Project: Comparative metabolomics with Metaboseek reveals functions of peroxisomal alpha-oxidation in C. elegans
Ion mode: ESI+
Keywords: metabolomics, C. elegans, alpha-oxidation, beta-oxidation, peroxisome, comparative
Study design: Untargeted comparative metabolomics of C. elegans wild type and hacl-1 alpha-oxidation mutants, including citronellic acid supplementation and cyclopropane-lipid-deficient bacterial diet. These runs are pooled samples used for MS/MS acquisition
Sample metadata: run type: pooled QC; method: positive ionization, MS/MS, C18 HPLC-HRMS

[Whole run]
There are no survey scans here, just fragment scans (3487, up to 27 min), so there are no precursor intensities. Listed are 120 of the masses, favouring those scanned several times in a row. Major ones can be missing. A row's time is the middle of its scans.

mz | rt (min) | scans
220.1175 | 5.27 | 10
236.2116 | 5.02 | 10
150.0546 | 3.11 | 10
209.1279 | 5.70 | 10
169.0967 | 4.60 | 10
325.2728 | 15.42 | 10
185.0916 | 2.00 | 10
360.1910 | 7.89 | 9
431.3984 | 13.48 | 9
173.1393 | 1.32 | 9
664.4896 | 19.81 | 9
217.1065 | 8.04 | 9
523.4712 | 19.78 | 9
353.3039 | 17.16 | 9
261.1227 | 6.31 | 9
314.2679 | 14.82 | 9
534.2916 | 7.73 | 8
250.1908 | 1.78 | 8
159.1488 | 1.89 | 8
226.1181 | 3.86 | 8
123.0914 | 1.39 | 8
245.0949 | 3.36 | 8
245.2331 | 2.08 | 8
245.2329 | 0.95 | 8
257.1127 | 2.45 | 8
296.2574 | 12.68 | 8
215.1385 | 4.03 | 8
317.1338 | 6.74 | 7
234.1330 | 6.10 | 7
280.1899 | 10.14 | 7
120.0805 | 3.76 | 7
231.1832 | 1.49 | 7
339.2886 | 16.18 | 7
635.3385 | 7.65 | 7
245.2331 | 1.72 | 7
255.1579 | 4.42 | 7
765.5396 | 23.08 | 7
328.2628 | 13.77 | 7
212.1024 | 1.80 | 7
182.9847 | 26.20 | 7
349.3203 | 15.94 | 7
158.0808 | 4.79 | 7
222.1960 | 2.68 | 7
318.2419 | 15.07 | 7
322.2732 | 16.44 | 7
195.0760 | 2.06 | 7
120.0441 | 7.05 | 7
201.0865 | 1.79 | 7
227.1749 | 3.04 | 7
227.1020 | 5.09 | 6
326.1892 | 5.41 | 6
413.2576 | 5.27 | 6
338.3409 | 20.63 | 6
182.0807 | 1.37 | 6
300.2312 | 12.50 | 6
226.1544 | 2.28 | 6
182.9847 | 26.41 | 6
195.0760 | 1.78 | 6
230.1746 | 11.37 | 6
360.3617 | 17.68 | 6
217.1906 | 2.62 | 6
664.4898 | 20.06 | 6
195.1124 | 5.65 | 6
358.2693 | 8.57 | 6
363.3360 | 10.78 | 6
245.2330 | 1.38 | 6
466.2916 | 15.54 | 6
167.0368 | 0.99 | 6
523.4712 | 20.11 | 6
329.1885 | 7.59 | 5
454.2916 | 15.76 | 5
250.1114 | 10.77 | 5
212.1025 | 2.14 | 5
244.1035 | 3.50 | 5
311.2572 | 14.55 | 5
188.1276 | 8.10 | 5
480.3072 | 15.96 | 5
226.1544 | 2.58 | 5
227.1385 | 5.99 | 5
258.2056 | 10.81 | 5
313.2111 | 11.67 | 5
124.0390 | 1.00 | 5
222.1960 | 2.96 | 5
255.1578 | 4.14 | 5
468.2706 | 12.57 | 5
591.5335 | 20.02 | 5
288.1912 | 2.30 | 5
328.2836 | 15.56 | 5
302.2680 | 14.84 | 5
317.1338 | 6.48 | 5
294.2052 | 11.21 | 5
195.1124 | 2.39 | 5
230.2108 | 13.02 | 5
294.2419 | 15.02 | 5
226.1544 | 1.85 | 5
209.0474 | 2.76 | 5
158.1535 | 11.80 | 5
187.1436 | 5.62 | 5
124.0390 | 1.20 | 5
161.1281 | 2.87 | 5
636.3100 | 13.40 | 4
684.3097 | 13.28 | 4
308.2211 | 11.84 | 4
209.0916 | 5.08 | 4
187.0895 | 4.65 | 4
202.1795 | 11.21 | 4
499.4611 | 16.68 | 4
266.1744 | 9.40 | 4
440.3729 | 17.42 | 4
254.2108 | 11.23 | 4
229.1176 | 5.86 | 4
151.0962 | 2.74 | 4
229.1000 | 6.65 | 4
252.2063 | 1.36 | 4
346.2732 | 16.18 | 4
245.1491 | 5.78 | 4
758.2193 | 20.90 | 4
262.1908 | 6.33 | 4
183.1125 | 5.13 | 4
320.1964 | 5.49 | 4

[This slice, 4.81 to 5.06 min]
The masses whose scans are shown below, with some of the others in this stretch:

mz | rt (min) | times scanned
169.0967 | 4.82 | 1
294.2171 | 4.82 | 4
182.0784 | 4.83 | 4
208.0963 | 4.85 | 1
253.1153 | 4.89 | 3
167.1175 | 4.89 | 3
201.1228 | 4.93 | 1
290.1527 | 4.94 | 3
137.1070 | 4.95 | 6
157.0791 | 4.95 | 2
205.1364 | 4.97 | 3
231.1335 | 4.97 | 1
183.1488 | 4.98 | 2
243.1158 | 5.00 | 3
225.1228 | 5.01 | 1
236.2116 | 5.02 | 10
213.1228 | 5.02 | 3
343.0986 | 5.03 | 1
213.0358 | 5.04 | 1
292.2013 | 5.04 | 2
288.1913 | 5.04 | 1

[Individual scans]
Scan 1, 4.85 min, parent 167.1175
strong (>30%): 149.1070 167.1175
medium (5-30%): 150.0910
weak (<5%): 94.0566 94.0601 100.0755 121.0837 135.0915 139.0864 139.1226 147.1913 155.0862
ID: The ion is C9H15N2O+.
Peak formulas, by exact mass:
167.1175 C9H15N2O+ precursor
150.0910 C9H12NO+ (loss of NH3)
149.1070 C9H13N2+ (loss of H2O)
135.0915 C8H11N2+ (loss of CH4O)
100.0755 C5H10NO+ (loss of C4H5N)
Ranked candidates for C9H14N2O [M+H]+:
pyrrolidin-2-yl(1H-pyrrol-2-yl)methanol, OC(c1ccc[nH]1)C1CCCN1, p=0.14
none of these, p=0.86

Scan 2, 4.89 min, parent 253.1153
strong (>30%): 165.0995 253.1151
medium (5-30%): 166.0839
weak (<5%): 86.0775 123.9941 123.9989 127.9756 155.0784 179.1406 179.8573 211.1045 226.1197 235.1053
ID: [M+Na]+ of C10H18N2O4, probably N,N'-Diacetyl-lysine, CC(=O)NCCCCC(NC(C)=O)C(=O)O. Class: Carboxylic acids and derivatives.
Peak formulas, by exact mass:
253.1151 C10H18N2NaO4+ precursor
235.1053 C10H16N2NaO3+ (loss of H2O)
211.1045 C8H16N2NaO3+ (loss of C2H2O)
166.0839 C7H13NNaO2+ (loss of C3H5NO2)
165.0995 C7H14N2NaO+ (loss of C3H4O3)
155.0784 C5H12N2NaO2+ (loss of C5H6O2)
Ranked candidates for C10H18N2O4 [M+Na]+:
N,N'-Diacetyl-lysine, CC(=O)NCCCCC(NC(C)=O)C(=O)O, p=0.78
none of these, p=0.22

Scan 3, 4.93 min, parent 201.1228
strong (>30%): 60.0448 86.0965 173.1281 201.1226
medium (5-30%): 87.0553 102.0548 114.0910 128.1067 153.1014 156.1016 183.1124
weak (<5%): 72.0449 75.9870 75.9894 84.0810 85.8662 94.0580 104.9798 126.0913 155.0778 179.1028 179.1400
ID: Ion C9H17N2O3+, likely [M+H]+ of C9H16N2O3; structure open.
Peak formulas, by exact mass:
201.1226 C9H17N2O3+ precursor
183.1124 C9H15N2O2+ (loss of H2O)
173.1281 C8H17N2O2+ (loss of CO)
156.1016 C8H14NO2+ (loss of CH3NO)
153.1014 C8H13N2O+ (loss of CH4O2)
128.1067 C7H14NO+ (loss of C2H3NO2)
114.0910 C6H12NO+ (loss of C3H5NO2)
102.0548 C4H8NO2+ (loss of C5H9NO)
87.0553 C3H7N2O+
86.0965 C5H12N+
84.0810 C5H10N+
72.0449 C3H6NO+
60.0448 C2H6NO+

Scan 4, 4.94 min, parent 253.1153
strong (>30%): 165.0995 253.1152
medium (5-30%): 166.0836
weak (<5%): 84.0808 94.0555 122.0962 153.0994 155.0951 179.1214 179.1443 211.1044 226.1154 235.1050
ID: [M+Na]+ of C10H18N2O4, probably N,N'-Diacetyl-lysine, CC(=O)NCCCCC(NC(C)=O)C(=O)O. Class: Carboxylic acids and derivatives.
Peak formulas, by exact mass:
253.1152 C10H18N2NaO4+ precursor
235.1050 C10H16N2NaO3+ (loss of H2O)
211.1044 C8H16N2NaO3+ (loss of C2H2O)
166.0836 C7H13NNaO2+ (loss of C3H5NO2)
165.0995 C7H14N2NaO+ (loss of C3H4O3)
153.0994 C6H14N2NaO+
122.0962 C8H12N+
Ranked candidates for C10H18N2O4 [M+Na]+:
N,N'-Diacetyl-lysine, CC(=O)NCCCCC(NC(C)=O)C(=O)O, p=0.80
none of these, p=0.20

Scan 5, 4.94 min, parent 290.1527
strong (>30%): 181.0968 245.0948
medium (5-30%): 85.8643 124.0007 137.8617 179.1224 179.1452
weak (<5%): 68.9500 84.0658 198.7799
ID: Formula candidates: C12H24N3O3S+ 0.25. Mass differences fit C2H7N to 245.0948.

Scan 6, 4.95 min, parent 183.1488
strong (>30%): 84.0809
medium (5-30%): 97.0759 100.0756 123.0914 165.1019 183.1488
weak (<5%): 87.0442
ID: The ion is C10H19N2O+.
Peak formulas, by exact mass:
183.1488 C10H19N2O+ precursor
123.0914 C7H11N2+ (loss of C3H8O)
100.0756 C5H10NO+ (loss of C5H9N)
97.0759 C5H9N2+ (loss of C5H10O)
84.0809 C5H10N+ (loss of C5H9NO)

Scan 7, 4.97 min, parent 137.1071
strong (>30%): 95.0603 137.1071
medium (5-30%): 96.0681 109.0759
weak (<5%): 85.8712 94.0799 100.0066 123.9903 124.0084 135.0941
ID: The ion is C8H13N2+.
Peak formulas, by exact mass:
137.1071 C8H13N2+ precursor
109.0759 C6H9N2+ (loss of C2H4)
95.0603 C5H7N2+ (loss of C3H6)

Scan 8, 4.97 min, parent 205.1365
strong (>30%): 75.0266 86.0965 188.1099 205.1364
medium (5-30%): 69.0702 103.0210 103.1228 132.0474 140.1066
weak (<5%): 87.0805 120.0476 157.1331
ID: Ion C9H21N2OS+, likely [M+H]+ of C9H20N2OS; structure open. Class: Carboximidic acids and derivatives.
Peak formulas, by exact mass:
205.1364 C9H21N2OS+ precursor
188.1099 C9H18NOS+ (loss of NH3)
140.1066 C8H14NO+
132.0474 C5H10NOS+ (loss of C4H11N)
103.1228 C5H15N2+
103.0210 C4H7OS+
86.0965 C5H12N+
75.0266 C3H7S+
69.0702 C5H9+
Ranked candidates for C9H20N2OS [M+H]+:
CSCCC(=O)NCCCCCN (in silico), p=0.20
N-(5-aminopentyl)-2-ethylsulfanylacetamide, CCSCC(=O)NCCCCCN, p=0.05
none of these, p=0.75

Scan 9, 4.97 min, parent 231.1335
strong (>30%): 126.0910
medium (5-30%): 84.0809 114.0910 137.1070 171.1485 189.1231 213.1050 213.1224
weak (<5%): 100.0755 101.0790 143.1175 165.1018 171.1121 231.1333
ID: Elutes with scan 2, and together they fit one molecule, C10H18N2O4, as [M+Na]+ there and [M+H]+ here. [M+H]+ of C10H18N2O4, probably N,N'-Diacetyl-lysine, CC(=O)NCCCCC(NC(C)=O)C(=O)O. Class: Carboxylic acids and derivatives.
Peak formulas, by exact mass:
231.1333 C10H19N2O4+ precursor
213.1224 C10H17N2O3+ (loss of H2O)
189.1231 C8H17N2O3+ (loss of C2H2O)
137.1070 C8H13N2+ (loss of C2H6O4)
126.0910 C7H12NO+
114.0910 C6H12NO+ from *CCCCNC(C)=O
100.0755 C5H10NO+ from *CCCNC(C)=O
84.0809 C5H10N+
Ranked candidates for C10H18N2O4 [M+H]+:
N,N'-Diacetyl-lysine, CC(=O)NCCCCC(NC(C)=O)C(=O)O, p=0.75
none of these, p=0.25

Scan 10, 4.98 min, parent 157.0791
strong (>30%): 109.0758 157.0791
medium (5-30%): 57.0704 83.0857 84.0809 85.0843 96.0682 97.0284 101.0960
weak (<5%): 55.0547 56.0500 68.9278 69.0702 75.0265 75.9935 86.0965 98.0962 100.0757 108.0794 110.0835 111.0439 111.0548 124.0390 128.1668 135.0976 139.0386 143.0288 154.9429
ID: Ion C7H13N2S+, likely [M+H]+ of C7H12N2S; structure open.
Peak formulas, by exact mass:
157.0791 C7H13N2S+ precursor
109.0758 C6H9N2+ (loss of CH4S)
86.0965 C5H12N+ (loss of C2HNS)
84.0809 C5H10N+ (loss of C2H3NS)
83.0857 C6H11+ (loss of CH2N2S)
69.0702 C5H9+ (loss of C2H4N2S)
57.0704 C4H9+
55.0547 C4H7+

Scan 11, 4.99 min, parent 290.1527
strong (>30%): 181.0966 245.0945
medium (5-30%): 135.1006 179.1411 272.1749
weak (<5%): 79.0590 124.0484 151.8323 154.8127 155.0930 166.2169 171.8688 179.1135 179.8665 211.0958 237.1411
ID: Formula candidates: C12H24N3O3S+ 0.21. Mass differences fit C2H7N to 245.0945.

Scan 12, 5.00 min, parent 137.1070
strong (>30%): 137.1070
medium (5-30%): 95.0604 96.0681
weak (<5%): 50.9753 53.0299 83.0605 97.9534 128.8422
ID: Ion C8H13N2+, likely [M+H]+ of C8H12N2; structure open.
Peak formulas, by exact mass:
137.1070 C8H13N2+ precursor
95.0604 C5H7N2+ (loss of C3H6)
83.0605 C4H7N2+ (loss of C4H6)

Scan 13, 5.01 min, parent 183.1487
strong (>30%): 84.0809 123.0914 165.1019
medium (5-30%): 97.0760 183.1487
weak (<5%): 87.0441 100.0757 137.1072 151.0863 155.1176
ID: The ion is C10H19N2O+.

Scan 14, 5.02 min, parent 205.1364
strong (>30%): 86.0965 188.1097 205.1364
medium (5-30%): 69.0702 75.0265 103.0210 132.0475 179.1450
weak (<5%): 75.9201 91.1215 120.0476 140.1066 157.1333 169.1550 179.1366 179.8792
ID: Ion C9H21N2OS+, likely [M+H]+ of C9H20N2OS; structure open. Class: Carboximidic acids and derivatives.
Peak formulas, by exact mass:
205.1364 C9H21N2OS+ precursor
188.1097 C9H18NOS+ (loss of NH3)
140.1066 C8H14NO+
132.0475 C5H10NOS+ (loss of C4H11N)
103.0210 C4H7OS+
86.0965 C5H12N+
75.0265 C3H7S+
69.0702 C5H9+
Ranked candidates for C9H20N2OS [M+H]+:
CSCCC(=O)NCCCCCN (in silico), p=0.20
N-(5-aminopentyl)-2-ethylsulfanylacetamide, CCSCC(=O)NCCCCCN, p=0.05
none of these, p=0.75

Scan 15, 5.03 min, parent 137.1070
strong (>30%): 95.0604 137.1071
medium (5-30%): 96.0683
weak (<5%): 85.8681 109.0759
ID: The ion is C8H13N2+.
Peak formulas, by exact mass:
137.1071 C8H13N2+ precursor
109.0759 C6H9N2+ (loss of C2H4)
95.0604 C5H7N2+ (loss of C3H6)

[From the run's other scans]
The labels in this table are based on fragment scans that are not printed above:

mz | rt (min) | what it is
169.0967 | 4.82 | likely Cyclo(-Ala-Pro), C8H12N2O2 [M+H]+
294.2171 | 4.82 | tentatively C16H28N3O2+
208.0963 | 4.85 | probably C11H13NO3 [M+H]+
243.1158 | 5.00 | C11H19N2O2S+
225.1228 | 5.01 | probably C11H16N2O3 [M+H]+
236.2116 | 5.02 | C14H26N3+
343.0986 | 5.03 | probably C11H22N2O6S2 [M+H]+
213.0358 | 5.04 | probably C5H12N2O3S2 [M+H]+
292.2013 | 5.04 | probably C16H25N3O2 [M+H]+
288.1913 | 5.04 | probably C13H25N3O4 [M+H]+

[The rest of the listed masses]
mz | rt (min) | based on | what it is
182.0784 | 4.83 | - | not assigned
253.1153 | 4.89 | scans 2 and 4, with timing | probably [M+Na]+ of the molecule that gives 231.1335 (likely N,N'-Diacetyl-lysine)
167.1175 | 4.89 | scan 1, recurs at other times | C9H15N2O+ (perhaps background, or a peak's tail)
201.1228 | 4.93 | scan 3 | probably C9H16N2O3 [M+H]+
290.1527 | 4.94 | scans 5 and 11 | not assigned
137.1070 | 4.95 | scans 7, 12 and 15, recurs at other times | probably C8H12N2 [M+H]+ (perhaps background, or a peak's tail)
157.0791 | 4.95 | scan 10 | probably C7H12N2S [M+H]+
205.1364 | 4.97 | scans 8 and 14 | probably C9H20N2OS [M+H]+
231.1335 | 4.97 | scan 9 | likely N,N'-Diacetyl-lysine, C10H18N2O4 [M+H]+
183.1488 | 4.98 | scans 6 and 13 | C10H19N2O+
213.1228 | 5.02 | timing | probably [M+H-H2O]+ of the molecule that gives 231.1335 (likely N,N'-Diacetyl-lysine)

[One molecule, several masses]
- At 4.97 min, 3 masses probably come from one molecule, likely N,N'-Diacetyl-lysine (C10H18N2O4): 231.1335 [M+H]+, 253.1153 [M+Na]+ and 213.1228 [M+H-H2O]+.